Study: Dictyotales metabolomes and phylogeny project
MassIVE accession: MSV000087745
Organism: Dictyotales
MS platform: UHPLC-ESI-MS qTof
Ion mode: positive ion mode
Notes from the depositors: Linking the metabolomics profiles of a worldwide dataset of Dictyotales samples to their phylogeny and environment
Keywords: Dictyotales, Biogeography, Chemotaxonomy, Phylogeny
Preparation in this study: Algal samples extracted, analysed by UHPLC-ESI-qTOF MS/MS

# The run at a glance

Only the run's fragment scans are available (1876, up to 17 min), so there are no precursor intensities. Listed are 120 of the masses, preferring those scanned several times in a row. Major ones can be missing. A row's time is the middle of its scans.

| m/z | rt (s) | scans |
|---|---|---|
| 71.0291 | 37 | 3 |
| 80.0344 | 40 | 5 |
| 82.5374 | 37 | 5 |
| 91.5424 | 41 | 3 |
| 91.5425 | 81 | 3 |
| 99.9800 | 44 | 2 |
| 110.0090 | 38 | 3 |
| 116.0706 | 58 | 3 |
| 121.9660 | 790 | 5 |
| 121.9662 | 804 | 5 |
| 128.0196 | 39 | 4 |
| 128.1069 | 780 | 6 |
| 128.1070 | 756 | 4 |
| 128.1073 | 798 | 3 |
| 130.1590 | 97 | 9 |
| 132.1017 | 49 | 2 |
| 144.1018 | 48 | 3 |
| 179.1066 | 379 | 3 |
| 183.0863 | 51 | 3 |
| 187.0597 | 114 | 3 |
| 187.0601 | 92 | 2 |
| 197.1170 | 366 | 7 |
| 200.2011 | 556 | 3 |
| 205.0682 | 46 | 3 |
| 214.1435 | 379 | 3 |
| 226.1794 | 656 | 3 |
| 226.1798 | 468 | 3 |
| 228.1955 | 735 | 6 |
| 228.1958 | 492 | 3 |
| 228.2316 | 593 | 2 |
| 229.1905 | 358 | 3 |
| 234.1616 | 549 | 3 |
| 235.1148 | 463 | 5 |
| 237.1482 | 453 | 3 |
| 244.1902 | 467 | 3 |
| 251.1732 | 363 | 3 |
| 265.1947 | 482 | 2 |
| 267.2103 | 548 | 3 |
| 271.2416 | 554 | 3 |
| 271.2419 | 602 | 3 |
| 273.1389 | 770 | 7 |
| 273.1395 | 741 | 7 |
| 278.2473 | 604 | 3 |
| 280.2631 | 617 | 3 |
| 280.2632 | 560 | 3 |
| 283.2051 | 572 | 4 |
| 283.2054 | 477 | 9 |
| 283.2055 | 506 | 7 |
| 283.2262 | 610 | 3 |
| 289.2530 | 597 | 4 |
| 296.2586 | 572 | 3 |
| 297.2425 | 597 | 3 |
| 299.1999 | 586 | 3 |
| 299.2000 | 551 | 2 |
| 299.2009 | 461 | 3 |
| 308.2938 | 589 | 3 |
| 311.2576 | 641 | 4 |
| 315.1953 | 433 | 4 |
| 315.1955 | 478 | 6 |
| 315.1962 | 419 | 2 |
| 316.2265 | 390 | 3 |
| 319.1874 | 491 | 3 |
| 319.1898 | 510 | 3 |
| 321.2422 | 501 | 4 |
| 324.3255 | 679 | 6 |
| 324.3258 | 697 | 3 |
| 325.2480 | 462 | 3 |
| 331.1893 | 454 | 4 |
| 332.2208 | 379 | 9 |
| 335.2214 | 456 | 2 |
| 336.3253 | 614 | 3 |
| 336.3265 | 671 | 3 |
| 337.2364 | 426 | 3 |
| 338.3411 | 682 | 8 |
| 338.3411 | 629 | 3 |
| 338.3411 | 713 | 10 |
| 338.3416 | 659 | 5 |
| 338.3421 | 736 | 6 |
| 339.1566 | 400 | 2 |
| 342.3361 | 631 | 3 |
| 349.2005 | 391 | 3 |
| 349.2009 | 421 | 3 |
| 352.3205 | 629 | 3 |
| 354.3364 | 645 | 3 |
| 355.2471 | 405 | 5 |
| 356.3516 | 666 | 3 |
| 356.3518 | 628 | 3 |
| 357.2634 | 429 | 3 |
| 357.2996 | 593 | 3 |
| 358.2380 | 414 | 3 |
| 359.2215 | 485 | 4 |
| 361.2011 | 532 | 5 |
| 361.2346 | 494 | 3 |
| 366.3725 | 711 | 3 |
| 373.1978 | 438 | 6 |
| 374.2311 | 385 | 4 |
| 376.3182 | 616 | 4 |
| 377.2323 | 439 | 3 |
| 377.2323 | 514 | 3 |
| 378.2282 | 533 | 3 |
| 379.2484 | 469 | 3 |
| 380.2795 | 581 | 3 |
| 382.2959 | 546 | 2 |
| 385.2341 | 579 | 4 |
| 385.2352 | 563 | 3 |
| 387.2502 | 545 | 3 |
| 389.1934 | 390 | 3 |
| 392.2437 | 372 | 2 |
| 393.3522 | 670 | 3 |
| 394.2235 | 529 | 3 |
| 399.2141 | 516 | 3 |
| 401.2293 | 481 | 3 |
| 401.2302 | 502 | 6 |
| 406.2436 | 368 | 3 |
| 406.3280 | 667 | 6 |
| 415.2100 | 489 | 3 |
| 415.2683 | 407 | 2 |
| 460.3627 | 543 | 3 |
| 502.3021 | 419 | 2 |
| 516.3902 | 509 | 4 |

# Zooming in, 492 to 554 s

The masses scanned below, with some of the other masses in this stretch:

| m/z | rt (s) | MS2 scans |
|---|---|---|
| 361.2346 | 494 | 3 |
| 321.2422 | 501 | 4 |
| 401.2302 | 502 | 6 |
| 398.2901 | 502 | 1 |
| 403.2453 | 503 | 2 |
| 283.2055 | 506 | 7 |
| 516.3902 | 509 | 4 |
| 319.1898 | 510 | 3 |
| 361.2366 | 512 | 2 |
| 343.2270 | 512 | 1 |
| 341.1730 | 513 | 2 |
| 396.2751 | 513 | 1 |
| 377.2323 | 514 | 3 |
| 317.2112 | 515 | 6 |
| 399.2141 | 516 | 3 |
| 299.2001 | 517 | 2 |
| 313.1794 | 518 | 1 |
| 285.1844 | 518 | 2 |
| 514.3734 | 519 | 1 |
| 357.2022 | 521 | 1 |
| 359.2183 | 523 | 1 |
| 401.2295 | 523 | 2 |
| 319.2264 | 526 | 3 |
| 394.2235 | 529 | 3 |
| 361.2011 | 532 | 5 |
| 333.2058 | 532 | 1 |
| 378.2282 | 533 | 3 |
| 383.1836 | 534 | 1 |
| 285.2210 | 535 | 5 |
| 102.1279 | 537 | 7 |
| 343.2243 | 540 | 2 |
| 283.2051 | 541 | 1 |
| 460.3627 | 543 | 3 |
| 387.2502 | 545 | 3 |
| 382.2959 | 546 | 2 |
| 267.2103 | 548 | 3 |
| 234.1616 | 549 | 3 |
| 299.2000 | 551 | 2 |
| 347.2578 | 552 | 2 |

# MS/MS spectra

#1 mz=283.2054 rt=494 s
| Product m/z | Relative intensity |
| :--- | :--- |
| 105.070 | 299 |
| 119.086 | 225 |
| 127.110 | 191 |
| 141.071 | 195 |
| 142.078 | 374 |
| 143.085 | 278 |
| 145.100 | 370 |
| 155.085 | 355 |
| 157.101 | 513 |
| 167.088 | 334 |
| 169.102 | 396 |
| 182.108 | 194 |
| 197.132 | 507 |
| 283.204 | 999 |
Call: Composition C20H27O+; not identified further.
Peak assignments: 105.070 C8H9+; 119.086 C9H11+; 142.078 C11H10+•; 143.085 C11H11+; 155.085 C12H11+; 157.101 C12H13+; 169.102 C13H13+; 197.132 C15H17+ (C5H10O lost); 283.204 C20H27O+ precursor

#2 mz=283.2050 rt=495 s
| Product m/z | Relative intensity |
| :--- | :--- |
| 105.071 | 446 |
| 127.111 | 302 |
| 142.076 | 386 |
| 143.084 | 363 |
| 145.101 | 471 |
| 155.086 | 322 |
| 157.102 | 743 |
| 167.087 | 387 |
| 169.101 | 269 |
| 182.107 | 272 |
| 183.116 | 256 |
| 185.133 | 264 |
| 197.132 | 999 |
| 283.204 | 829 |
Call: Composition C20H27O+; not identified further.
Peak assignments: 127.111 C8H15O+; 145.101 C11H13+; 155.086 C12H11+; 157.102 C12H13+; 169.101 C13H13+; 183.116 C14H15+; 185.133 C14H17+ (C6H10O lost); 197.132 C15H17+ (C5H10O lost); 283.204 C20H27O+ precursor

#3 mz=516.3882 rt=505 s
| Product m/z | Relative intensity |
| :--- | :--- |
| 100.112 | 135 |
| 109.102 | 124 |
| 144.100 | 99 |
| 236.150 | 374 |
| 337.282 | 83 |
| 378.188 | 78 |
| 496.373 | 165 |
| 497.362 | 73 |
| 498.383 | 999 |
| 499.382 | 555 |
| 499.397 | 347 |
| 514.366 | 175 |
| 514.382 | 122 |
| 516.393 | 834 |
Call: Low-mass fragments fit 109.102 C8H13+, 100.112 C6H14N+.

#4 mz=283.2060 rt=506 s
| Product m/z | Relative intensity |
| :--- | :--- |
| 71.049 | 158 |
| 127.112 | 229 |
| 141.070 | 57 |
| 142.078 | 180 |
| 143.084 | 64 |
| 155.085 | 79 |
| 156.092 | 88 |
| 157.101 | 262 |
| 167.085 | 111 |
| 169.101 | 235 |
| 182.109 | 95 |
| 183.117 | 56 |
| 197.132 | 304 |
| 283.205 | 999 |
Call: Composition C20H27O+; not identified further. Class: Prenol lipids.
Peak assignments: 71.049 C4H7O+; 127.112 C8H15O+; 141.070 C11H9+; 142.078 C11H10+•; 155.085 C12H11+; 157.101 C12H13+; 167.085 C13H11+; 169.101 C13H13+; 182.109 C14H14+•; 183.117 C14H15+; 197.132 C15H17+ (C5H10O lost); 283.205 C20H27O+ precursor

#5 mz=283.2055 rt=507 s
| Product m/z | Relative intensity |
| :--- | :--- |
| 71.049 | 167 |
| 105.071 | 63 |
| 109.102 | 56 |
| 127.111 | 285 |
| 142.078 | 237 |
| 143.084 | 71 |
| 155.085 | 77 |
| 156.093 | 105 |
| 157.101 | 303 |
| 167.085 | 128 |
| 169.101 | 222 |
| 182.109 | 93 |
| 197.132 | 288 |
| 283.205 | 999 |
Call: Composition C20H27O+; not identified further.
Peak assignments: 71.049 C4H7O+; 109.102 C8H13+; 127.111 C8H15O+; 142.078 C11H10+•; 155.085 C12H11+; 156.093 C12H12+•; 157.101 C12H13+; 167.085 C13H11+; 169.101 C13H13+; 182.109 C14H14+•; 197.132 C15H17+ (C5H10O lost); 283.205 C20H27O+ precursor

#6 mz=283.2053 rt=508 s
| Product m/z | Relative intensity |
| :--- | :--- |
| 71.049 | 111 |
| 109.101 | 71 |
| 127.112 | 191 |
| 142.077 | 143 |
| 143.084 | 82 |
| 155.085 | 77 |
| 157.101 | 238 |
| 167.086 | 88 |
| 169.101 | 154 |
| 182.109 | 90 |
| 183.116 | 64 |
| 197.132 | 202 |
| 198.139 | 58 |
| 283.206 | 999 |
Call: Composition C20H27O+; not identified further. Class: Prenol lipids.
Peak assignments: 71.049 C4H7O+; 109.101 C8H13+; 127.112 C8H15O+; 142.077 C11H10+•; 155.085 C12H11+; 157.101 C12H13+; 167.086 C13H11+; 169.101 C13H13+; 182.109 C14H14+•; 183.116 C14H15+; 197.132 C15H17+ (C5H10O lost); 283.206 C20H27O+ precursor

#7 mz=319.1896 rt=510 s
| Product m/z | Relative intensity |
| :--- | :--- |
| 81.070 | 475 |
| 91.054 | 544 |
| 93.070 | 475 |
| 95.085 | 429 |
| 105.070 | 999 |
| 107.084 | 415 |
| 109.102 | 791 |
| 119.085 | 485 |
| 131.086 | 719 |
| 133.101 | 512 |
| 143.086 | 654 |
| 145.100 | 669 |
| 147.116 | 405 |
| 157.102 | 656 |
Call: Composition C19H27O4+; not identified further.
Peak assignments: 81.070 C6H9+; 91.054 C7H7+; 93.070 C7H9+; 95.085 C7H11+; 105.070 C8H9+; 109.102 C8H13+; 119.085 C9H11+; 131.086 C10H11+; 133.101 C10H13+; 143.086 C11H11+; 145.100 C11H13+

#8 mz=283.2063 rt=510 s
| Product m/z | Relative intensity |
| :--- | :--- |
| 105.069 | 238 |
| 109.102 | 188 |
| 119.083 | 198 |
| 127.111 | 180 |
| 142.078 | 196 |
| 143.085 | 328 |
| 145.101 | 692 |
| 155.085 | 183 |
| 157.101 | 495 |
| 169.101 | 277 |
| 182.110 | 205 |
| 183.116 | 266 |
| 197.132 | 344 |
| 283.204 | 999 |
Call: Composition C20H27O+; not identified further.
Peak assignments: 105.069 C8H9+; 127.111 C8H15O+; 142.078 C11H10+•; 143.085 C11H11+; 145.101 C11H13+; 155.085 C12H11+; 157.101 C12H13+; 169.101 C13H13+; 182.110 C14H14+•; 183.116 C14H15+; 197.132 C15H17+ (C5H10O lost); 283.204 C20H27O+ precursor

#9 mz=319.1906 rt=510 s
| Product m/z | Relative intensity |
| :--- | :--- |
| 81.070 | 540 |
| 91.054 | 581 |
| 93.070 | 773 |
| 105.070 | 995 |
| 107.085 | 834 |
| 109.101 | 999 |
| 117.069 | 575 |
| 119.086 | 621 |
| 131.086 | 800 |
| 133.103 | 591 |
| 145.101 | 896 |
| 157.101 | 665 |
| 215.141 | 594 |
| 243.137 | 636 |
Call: Composition C19H27O4+; not identified further.
Peak assignments: 81.070 C6H9+; 91.054 C7H7+; 93.070 C7H9+; 105.070 C8H9+; 107.085 C8H11+; 109.101 C8H13+; 117.069 C9H9+; 119.086 C9H11+; 131.086 C10H11+; 145.101 C11H13+; 157.101 C12H13+; 243.137 C16H19O2+ (C3H8O2 lost)

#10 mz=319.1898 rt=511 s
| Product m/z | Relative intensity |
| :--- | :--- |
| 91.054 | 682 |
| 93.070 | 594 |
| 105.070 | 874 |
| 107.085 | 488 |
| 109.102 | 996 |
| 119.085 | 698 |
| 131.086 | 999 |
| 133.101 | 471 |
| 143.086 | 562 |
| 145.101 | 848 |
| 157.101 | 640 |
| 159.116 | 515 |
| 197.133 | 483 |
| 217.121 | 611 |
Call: Composition C19H27O4+; not identified further.
Peak assignments: 91.054 C7H7+; 93.070 C7H9+; 105.070 C8H9+; 107.085 C8H11+; 109.102 C8H13+; 119.085 C9H11+; 131.086 C10H11+; 133.101 C10H13+; 143.086 C11H11+; 145.101 C11H13+; 157.101 C12H13+; 159.116 C12H15+; 197.133 C15H17+; 217.121 C14H17O2+

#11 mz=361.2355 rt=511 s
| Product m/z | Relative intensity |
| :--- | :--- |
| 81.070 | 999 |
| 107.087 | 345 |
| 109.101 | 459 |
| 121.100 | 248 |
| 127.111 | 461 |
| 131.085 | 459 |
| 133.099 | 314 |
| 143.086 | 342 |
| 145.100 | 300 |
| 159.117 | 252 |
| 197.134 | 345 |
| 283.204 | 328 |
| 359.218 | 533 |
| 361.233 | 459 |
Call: Composition C22H33O4+; not identified further.
Peak assignments: 81.070 C6H9+; 109.101 C8H13+; 121.100 C9H13+; 127.111 C8H15O+; 131.085 C10H11+; 143.086 C11H11+; 159.117 C12H15+; 283.204 C20H27O+ (C2H6O3 lost); 361.233 C22H33O4+ precursor

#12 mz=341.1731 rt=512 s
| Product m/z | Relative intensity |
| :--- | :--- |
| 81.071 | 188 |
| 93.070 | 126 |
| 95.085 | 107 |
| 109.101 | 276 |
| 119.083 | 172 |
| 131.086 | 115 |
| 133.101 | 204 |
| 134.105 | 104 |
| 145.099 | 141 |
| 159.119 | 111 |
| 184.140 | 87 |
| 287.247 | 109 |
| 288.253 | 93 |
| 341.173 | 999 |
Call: Composition C19H26NaO4+; not identified further. This ion alone may not settle the call.
Peak assignments: 81.071 C6H9+; 93.070 C7H9+; 95.085 C7H11+; 109.101 C8H13+; 131.086 C10H11+; 133.101 C10H13+; 341.173 C19H26NaO4+ precursor

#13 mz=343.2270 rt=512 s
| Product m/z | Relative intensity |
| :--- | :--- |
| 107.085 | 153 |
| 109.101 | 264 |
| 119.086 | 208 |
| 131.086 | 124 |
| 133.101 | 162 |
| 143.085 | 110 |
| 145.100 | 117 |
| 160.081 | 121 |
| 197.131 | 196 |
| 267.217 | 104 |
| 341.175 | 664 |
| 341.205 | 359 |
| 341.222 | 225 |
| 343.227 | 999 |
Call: Composition C22H31O3+; not identified further.

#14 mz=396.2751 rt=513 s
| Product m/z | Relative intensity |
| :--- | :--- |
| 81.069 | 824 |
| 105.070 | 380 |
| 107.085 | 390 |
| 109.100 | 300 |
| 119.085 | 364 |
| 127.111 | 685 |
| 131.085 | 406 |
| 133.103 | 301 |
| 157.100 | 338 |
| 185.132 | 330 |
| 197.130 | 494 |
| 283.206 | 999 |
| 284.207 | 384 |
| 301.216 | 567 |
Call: Best ion formula, uncertain: C22H38NO5+. This scan alone may not settle the call.
Peak assignments: 81.069 C6H9+; 105.070 C8H9+; 107.085 C8H11+; 109.100 C8H13+; 119.085 C9H11+; 127.111 C8H15O+; 131.085 C10H11+; 157.100 C12H13+; 185.132 C14H17+; 283.206 C20H27O+; 301.216 C20H29O2+

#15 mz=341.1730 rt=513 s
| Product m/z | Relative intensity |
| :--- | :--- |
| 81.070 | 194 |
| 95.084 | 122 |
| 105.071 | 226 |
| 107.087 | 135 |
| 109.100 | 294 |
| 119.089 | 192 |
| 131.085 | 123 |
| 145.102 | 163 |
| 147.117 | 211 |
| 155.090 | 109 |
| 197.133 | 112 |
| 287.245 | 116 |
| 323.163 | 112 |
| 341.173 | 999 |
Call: Best ion formula, uncertain: C19H26NaO4+. This ion alone may not settle the call.
Peak assignments: 81.070 C6H9+; 105.071 C8H9+; 109.100 C8H13+; 131.085 C10H11+; 147.117 C11H15+; 197.133 C15H17+; 323.163 C19H24NaO3+ (H2O lost); 341.173 C19H26NaO4+ precursor

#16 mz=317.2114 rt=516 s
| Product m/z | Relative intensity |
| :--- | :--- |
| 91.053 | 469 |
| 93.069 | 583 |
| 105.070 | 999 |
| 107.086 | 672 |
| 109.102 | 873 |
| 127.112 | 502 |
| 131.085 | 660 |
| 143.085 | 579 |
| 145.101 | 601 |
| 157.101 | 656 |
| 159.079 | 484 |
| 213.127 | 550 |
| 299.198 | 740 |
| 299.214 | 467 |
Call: Composition C20H29O3+; not identified further.
Peak assignments: 91.053 C7H7+; 93.069 C7H9+; 105.070 C8H9+; 107.086 C8H11+; 109.102 C8H13+; 127.112 C8H15O+; 131.085 C10H11+; 143.085 C11H11+; 145.101 C11H13+; 157.101 C12H13+; 213.127 C15H17O+
Chance of each structure for C20H28O3 [M+H]+: CC(C)c1ccc2c(c1)C(O)CC1C(C)(C(=O)O)CCCC21C: 0.15; 5,6-epoxyretinoate, CC(C=CC12OC1(C)CCCC2(C)C)=CC=CC(C)=CC(=O)O: 0.06; other: 0.79

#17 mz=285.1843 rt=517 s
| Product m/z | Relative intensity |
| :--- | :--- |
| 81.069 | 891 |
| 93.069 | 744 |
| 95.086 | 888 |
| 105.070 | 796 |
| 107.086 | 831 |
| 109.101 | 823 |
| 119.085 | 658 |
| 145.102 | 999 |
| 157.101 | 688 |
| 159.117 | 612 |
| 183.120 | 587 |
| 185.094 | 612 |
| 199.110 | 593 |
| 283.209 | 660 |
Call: Composition C19H25O2+; not identified further.
Peak assignments: 81.069 C6H9+; 93.069 C7H9+; 95.086 C7H11+; 105.070 C8H9+; 107.086 C8H11+; 109.101 C8H13+; 119.085 C9H11+; 145.102 C11H13+; 157.101 C12H13+; 159.117 C12H15+

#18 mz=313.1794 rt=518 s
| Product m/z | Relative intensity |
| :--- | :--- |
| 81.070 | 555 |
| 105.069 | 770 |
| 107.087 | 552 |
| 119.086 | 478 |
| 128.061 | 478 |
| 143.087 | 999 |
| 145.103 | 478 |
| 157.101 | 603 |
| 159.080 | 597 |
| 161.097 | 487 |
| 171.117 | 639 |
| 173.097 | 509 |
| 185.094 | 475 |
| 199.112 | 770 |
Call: Composition C20H25O3+; not identified further.
Peak assignments: 81.070 C6H9+; 105.069 C8H9+; 119.086 C9H11+; 157.101 C12H13+; 159.080 C11H11O+; 171.117 C13H15+; 173.097 C12H13O+; 199.112 C14H15O+

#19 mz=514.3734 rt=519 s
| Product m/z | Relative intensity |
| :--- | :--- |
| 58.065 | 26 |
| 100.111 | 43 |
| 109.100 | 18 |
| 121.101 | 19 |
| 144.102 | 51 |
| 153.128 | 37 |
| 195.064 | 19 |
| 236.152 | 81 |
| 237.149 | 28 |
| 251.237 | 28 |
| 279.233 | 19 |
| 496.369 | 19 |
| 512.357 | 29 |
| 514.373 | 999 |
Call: Low-mass fragments fit 153.128 C10H17O+, 144.102 C7H14NO2+, 121.101 C9H13+, 100.111 C6H14N+, 58.065 C3H8N+.

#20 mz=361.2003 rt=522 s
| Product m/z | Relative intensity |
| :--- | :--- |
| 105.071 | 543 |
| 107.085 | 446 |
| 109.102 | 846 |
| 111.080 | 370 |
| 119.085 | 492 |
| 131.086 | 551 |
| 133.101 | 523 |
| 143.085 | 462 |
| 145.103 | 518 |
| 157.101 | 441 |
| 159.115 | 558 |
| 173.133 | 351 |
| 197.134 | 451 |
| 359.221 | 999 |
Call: Composition C21H29O5+; not identified further.

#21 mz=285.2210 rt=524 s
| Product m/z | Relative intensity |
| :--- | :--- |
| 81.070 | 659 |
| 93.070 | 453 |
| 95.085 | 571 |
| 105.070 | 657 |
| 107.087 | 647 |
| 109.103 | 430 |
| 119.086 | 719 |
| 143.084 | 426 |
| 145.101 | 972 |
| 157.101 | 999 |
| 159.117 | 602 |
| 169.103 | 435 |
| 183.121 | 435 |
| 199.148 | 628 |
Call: Composition C20H29O+; not identified further.
Peak assignments: 81.070 C6H9+; 93.070 C7H9+; 95.085 C7H11+; 105.070 C8H9+; 119.086 C9H11+; 145.101 C11H13+; 157.101 C12H13+; 159.117 C12H15+; 199.148 C15H19+ (C5H10O lost)

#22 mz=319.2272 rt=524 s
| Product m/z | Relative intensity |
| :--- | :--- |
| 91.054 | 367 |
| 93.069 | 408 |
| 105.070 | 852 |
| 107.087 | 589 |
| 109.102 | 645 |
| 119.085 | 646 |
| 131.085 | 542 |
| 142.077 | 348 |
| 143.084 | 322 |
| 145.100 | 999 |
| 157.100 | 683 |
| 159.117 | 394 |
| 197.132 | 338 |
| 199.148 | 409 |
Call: Likely formula C20H30O3 ([M+H]+, ion C20H31O3+).
Peak assignments: 91.054 C7H7+; 93.069 C7H9+; 105.070 C8H9+; 109.102 C8H13+; 119.085 C9H11+; 131.085 C10H11+; 145.100 C11H13+; 157.100 C12H13+; 159.117 C12H15+; 199.148 C15H19+

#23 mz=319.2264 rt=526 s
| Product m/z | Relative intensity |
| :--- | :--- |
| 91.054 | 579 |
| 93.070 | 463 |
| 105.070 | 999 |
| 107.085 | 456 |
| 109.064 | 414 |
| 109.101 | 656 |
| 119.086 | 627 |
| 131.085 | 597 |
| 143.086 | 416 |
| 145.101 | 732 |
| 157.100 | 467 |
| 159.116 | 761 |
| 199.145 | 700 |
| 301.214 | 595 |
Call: Likely formula C20H30O3 ([M+H]+, ion C20H31O3+).
Peak assignments: 91.054 C7H7+; 93.070 C7H9+; 105.070 C8H9+; 107.085 C8H11+; 109.101 C8H13+; 119.086 C9H11+; 131.085 C10H11+; 143.086 C11H11+; 145.101 C11H13+; 159.116 C12H15+; 301.214 C20H29O2+ (H2O lost)

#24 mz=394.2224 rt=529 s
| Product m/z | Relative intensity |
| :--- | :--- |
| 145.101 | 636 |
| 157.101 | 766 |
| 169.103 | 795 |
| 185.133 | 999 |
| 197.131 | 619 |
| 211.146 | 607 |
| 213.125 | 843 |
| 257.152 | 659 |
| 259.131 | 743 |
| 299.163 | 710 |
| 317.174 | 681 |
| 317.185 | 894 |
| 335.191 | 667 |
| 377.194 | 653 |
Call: Best ion formula, uncertain: C21H32NO6+.
Peak assignments: 145.101 C11H13+; 157.101 C12H13+; 185.133 C14H17+; 197.131 C15H17+; 257.152 C17H21O2+; 259.131 C16H19O3+; 299.163 C19H23O3+; 317.174 C19H25O4+ (C2H7NO2 lost); 377.194 C21H29O6+ (NH3 lost)

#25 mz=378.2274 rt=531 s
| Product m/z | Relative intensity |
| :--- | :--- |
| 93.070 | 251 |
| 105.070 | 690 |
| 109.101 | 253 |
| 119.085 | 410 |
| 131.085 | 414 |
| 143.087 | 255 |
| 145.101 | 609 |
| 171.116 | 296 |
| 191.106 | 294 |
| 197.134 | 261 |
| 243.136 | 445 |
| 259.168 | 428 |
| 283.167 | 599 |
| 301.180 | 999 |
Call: Likely formula C21H28O5 ([M+NH4]+, ion C21H32NO5+).
Peak assignments: 93.070 C7H9+; 105.070 C8H9+; 109.101 C8H13+; 119.085 C9H11+; 131.085 C10H11+; 145.101 C11H13+; 171.116 C13H15+; 191.106 C12H15O2+; 259.168 C17H23O2+; 301.180 C19H25O3+ (C2H7NO2 lost)

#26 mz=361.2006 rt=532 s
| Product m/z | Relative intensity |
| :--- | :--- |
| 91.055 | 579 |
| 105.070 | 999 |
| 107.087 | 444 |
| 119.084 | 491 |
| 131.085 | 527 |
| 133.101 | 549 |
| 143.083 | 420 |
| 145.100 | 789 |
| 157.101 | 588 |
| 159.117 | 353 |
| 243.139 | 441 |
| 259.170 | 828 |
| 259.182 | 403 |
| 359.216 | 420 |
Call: Comes out with scan 25, and together they fit one molecule, C21H28O5, as [M+NH4]+ there and [M+H]+ here. The ion is then C21H29O5+.
Peak assignments: 91.055 C7H7+; 105.070 C8H9+; 131.085 C10H11+; 133.101 C10H13+; 145.100 C11H13+; 157.101 C12H13+; 159.117 C12H15+; 243.139 C16H19O2+; 259.170 C17H23O2+

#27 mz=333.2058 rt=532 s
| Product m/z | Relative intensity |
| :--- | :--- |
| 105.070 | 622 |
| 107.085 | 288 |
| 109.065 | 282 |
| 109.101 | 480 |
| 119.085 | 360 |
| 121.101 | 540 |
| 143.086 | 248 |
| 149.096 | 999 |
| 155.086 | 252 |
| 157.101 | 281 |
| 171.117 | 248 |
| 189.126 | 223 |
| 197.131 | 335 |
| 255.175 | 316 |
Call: Composition C20H29O4+; not identified further.
Peak assignments: 105.070 C8H9+; 107.085 C8H11+; 109.065 C7H9O+; 109.101 C8H13+; 119.085 C9H11+; 121.101 C9H13+; 143.086 C11H11+; 149.096 C10H13O+; 155.086 C12H11+; 157.101 C12H13+; 171.117 C13H15+; 189.126 C13H17O+; 255.175 C18H23O+ (C2H6O3 lost)

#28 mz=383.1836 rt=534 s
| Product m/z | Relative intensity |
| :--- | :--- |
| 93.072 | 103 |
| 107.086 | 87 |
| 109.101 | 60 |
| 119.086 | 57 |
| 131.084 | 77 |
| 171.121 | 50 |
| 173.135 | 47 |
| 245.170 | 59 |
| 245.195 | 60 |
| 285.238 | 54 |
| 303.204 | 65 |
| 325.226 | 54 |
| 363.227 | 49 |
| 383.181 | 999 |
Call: Elutes with scan 25, and together they fit one molecule, C21H28O5, as [M+NH4]+ there and [M+Na]+ here. That would make the ion C21H28NaO5+.

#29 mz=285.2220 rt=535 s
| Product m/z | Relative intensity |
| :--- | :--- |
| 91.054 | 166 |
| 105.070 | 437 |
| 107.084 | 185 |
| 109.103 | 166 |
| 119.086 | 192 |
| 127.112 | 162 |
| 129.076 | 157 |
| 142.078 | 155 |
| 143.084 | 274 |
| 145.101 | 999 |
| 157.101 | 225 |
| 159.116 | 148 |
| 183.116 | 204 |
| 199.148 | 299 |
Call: Composition C20H29O+; not identified further.
Peak assignments: 91.054 C7H7+; 105.070 C8H9+; 119.086 C9H11+; 127.112 C8H15O+; 142.078 C11H10+•; 145.101 C11H13+; 157.101 C12H13+; 159.116 C12H15+; 183.116 C14H15+; 199.148 C15H19+ (C5H10O lost)

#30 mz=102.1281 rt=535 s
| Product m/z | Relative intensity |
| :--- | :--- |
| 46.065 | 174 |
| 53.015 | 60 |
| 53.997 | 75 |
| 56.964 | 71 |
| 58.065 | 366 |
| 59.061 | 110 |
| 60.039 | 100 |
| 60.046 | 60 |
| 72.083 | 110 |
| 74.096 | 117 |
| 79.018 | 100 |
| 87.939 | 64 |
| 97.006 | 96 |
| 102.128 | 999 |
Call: Composition C6H16N+; not identified further. This scan alone may not settle the call.

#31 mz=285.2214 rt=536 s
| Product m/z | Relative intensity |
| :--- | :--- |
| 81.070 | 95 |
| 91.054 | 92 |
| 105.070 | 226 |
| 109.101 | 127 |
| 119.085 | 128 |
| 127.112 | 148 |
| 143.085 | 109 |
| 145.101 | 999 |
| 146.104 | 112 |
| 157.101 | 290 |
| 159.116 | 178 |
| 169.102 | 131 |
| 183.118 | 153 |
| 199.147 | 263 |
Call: Composition C20H29O+; not identified further.
Peak assignments: 81.070 C6H9+; 91.054 C7H7+; 105.070 C8H9+; 109.101 C8H13+; 119.085 C9H11+; 127.112 C8H15O+; 143.085 C11H11+; 145.101 C11H13+; 157.101 C12H13+; 159.116 C12H15+; 169.102 C13H13+; 183.118 C14H15+

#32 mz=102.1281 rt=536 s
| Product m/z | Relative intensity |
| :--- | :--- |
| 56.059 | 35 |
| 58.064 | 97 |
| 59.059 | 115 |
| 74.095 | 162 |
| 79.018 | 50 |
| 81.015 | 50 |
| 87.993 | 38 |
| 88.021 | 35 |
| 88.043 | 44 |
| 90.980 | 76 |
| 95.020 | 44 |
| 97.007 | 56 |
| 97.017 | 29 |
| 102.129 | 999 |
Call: Low-mass fragments fit 58.064 C3H8N+.

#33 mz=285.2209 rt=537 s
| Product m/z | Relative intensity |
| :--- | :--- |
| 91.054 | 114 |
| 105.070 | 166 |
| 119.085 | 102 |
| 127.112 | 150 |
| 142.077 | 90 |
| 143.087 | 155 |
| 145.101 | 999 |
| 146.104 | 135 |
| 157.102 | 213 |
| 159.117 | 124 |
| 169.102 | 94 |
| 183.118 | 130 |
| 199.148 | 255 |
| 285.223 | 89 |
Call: Composition C20H29O+; not identified further.
Peak assignments: 91.054 C7H7+; 105.070 C8H9+; 119.085 C9H11+; 127.112 C8H15O+; 145.101 C11H13+; 157.102 C12H13+; 159.117 C12H15+; 169.102 C13H13+; 183.118 C14H15+; 199.148 C15H19+ (C5H10O lost); 285.223 C20H29O+ precursor

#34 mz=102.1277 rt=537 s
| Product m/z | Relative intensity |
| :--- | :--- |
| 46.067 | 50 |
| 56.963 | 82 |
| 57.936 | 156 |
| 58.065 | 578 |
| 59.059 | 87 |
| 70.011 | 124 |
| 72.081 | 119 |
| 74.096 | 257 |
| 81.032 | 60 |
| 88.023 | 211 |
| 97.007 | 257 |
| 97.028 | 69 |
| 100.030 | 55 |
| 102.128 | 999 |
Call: [M+H]+ of C6H15N; best candidate, uncertain: Triethylamine, CCN(CC)CC.

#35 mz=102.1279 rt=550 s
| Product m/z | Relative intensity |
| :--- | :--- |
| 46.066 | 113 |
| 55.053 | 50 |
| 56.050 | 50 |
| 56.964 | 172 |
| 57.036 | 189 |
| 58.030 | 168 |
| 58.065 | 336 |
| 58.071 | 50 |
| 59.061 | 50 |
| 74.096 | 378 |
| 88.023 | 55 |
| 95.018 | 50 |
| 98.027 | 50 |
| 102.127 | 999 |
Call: [M+H]+ of C6H15N; best candidate, uncertain: Triethylamine, CCN(CC)CC.

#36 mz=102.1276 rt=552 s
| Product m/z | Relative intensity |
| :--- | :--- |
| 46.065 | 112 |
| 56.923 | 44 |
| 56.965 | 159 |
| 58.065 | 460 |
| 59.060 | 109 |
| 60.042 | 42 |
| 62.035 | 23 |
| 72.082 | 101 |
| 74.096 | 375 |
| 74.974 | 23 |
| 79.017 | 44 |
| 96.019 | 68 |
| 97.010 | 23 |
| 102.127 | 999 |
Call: [M+H]+ of C6H15N; best candidate, uncertain: Triethylamine, CCN(CC)CC. Class: Organonitrogen compounds. This scan alone may not settle the call.
Peak assignments: 46.065 C2H8N+ (C4H8 lost); 58.065 C3H8N+ (C3H8 lost); 74.096 C4H12N+ (C2H4 lost); 102.127 C6H16N+ precursor
Chance of each structure for C6H15N [M+H]+: Triethylamine, CCN(CC)CC: 0.63; other: 0.37

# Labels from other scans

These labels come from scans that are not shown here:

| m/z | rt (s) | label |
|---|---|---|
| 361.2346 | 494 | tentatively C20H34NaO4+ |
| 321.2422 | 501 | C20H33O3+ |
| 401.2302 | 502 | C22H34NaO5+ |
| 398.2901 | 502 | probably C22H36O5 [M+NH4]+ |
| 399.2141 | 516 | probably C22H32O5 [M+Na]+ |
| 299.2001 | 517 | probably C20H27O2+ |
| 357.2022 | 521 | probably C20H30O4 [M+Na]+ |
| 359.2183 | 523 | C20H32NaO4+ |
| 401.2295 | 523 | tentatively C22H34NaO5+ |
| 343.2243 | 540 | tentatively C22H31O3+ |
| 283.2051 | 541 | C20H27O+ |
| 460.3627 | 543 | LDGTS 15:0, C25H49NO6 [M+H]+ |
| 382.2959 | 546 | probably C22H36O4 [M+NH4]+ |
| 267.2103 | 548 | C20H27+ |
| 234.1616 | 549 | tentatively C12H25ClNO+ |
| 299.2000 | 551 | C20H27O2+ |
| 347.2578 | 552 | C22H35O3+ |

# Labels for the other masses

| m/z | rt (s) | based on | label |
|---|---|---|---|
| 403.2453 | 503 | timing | probably [M+Na]+ of the molecule that gives 398.2901 (C22H36O5) |
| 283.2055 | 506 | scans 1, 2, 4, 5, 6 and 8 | C20H27O+ |
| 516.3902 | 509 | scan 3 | not assigned |
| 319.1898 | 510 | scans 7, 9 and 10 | C19H27O4+ |
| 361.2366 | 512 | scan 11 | C22H33O4+ |
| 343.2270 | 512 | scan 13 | probably C22H31O3+ |
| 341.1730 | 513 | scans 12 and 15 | probably C19H26NaO4+ |
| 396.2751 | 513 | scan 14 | tentatively C22H38NO5+ |
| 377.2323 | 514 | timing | probably [M+H]+ of the molecule that gives 399.2141 (C22H32O5) |
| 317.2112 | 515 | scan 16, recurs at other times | C20H29O3+ (perhaps background, or a peak's tail) |
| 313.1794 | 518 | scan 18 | C20H25O3+ |
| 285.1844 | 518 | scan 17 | C19H25O2+ |
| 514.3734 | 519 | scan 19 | not assigned |
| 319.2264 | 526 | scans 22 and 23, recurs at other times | probably C20H30O3 [M+H]+ (perhaps background, or a peak's tail) |
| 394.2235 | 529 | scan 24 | tentatively C21H32NO6+ |
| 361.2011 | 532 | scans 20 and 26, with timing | probably [M+H]+ of the molecule that gives 378.2282 (C21H28O5) |
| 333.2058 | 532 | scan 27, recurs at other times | C20H29O4+ (perhaps background, or a peak's tail) |
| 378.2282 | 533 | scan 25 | probably C21H28O5 [M+NH4]+ |
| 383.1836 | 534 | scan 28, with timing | probably [M+Na]+ of the molecule that gives 378.2282 (C21H28O5) |
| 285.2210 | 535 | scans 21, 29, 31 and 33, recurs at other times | C20H29O+ (perhaps background, or a peak's tail) |
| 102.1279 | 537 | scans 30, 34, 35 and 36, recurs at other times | tentatively Triethylamine, C6H15N [M+H]+, usually a lab contaminant (perhaps background, or a peak's tail) |
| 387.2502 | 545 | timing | probably [M+Na]+ of the molecule that gives 382.2959 (C22H36O4) |

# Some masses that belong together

- At 502 s, 2 masses probably come from one molecule, C22H36O5: 398.2901 [M+NH4]+ and 403.2453 [M+Na]+.
- At 516 s, 2 masses probably come from one molecule, C22H32O5: 399.2141 [M+Na]+ and 377.2323 [M+H]+.
- At 533 s, 3 masses probably come from one molecule, C21H28O5: 378.2282 [M+NH4]+, 361.2011 [M+H]+ and 383.1836 [M+Na]+.
- At 546 s, 2 masses probably come from one molecule, C22H36O4: 382.2959 [M+NH4]+ and 387.2502 [M+Na]+.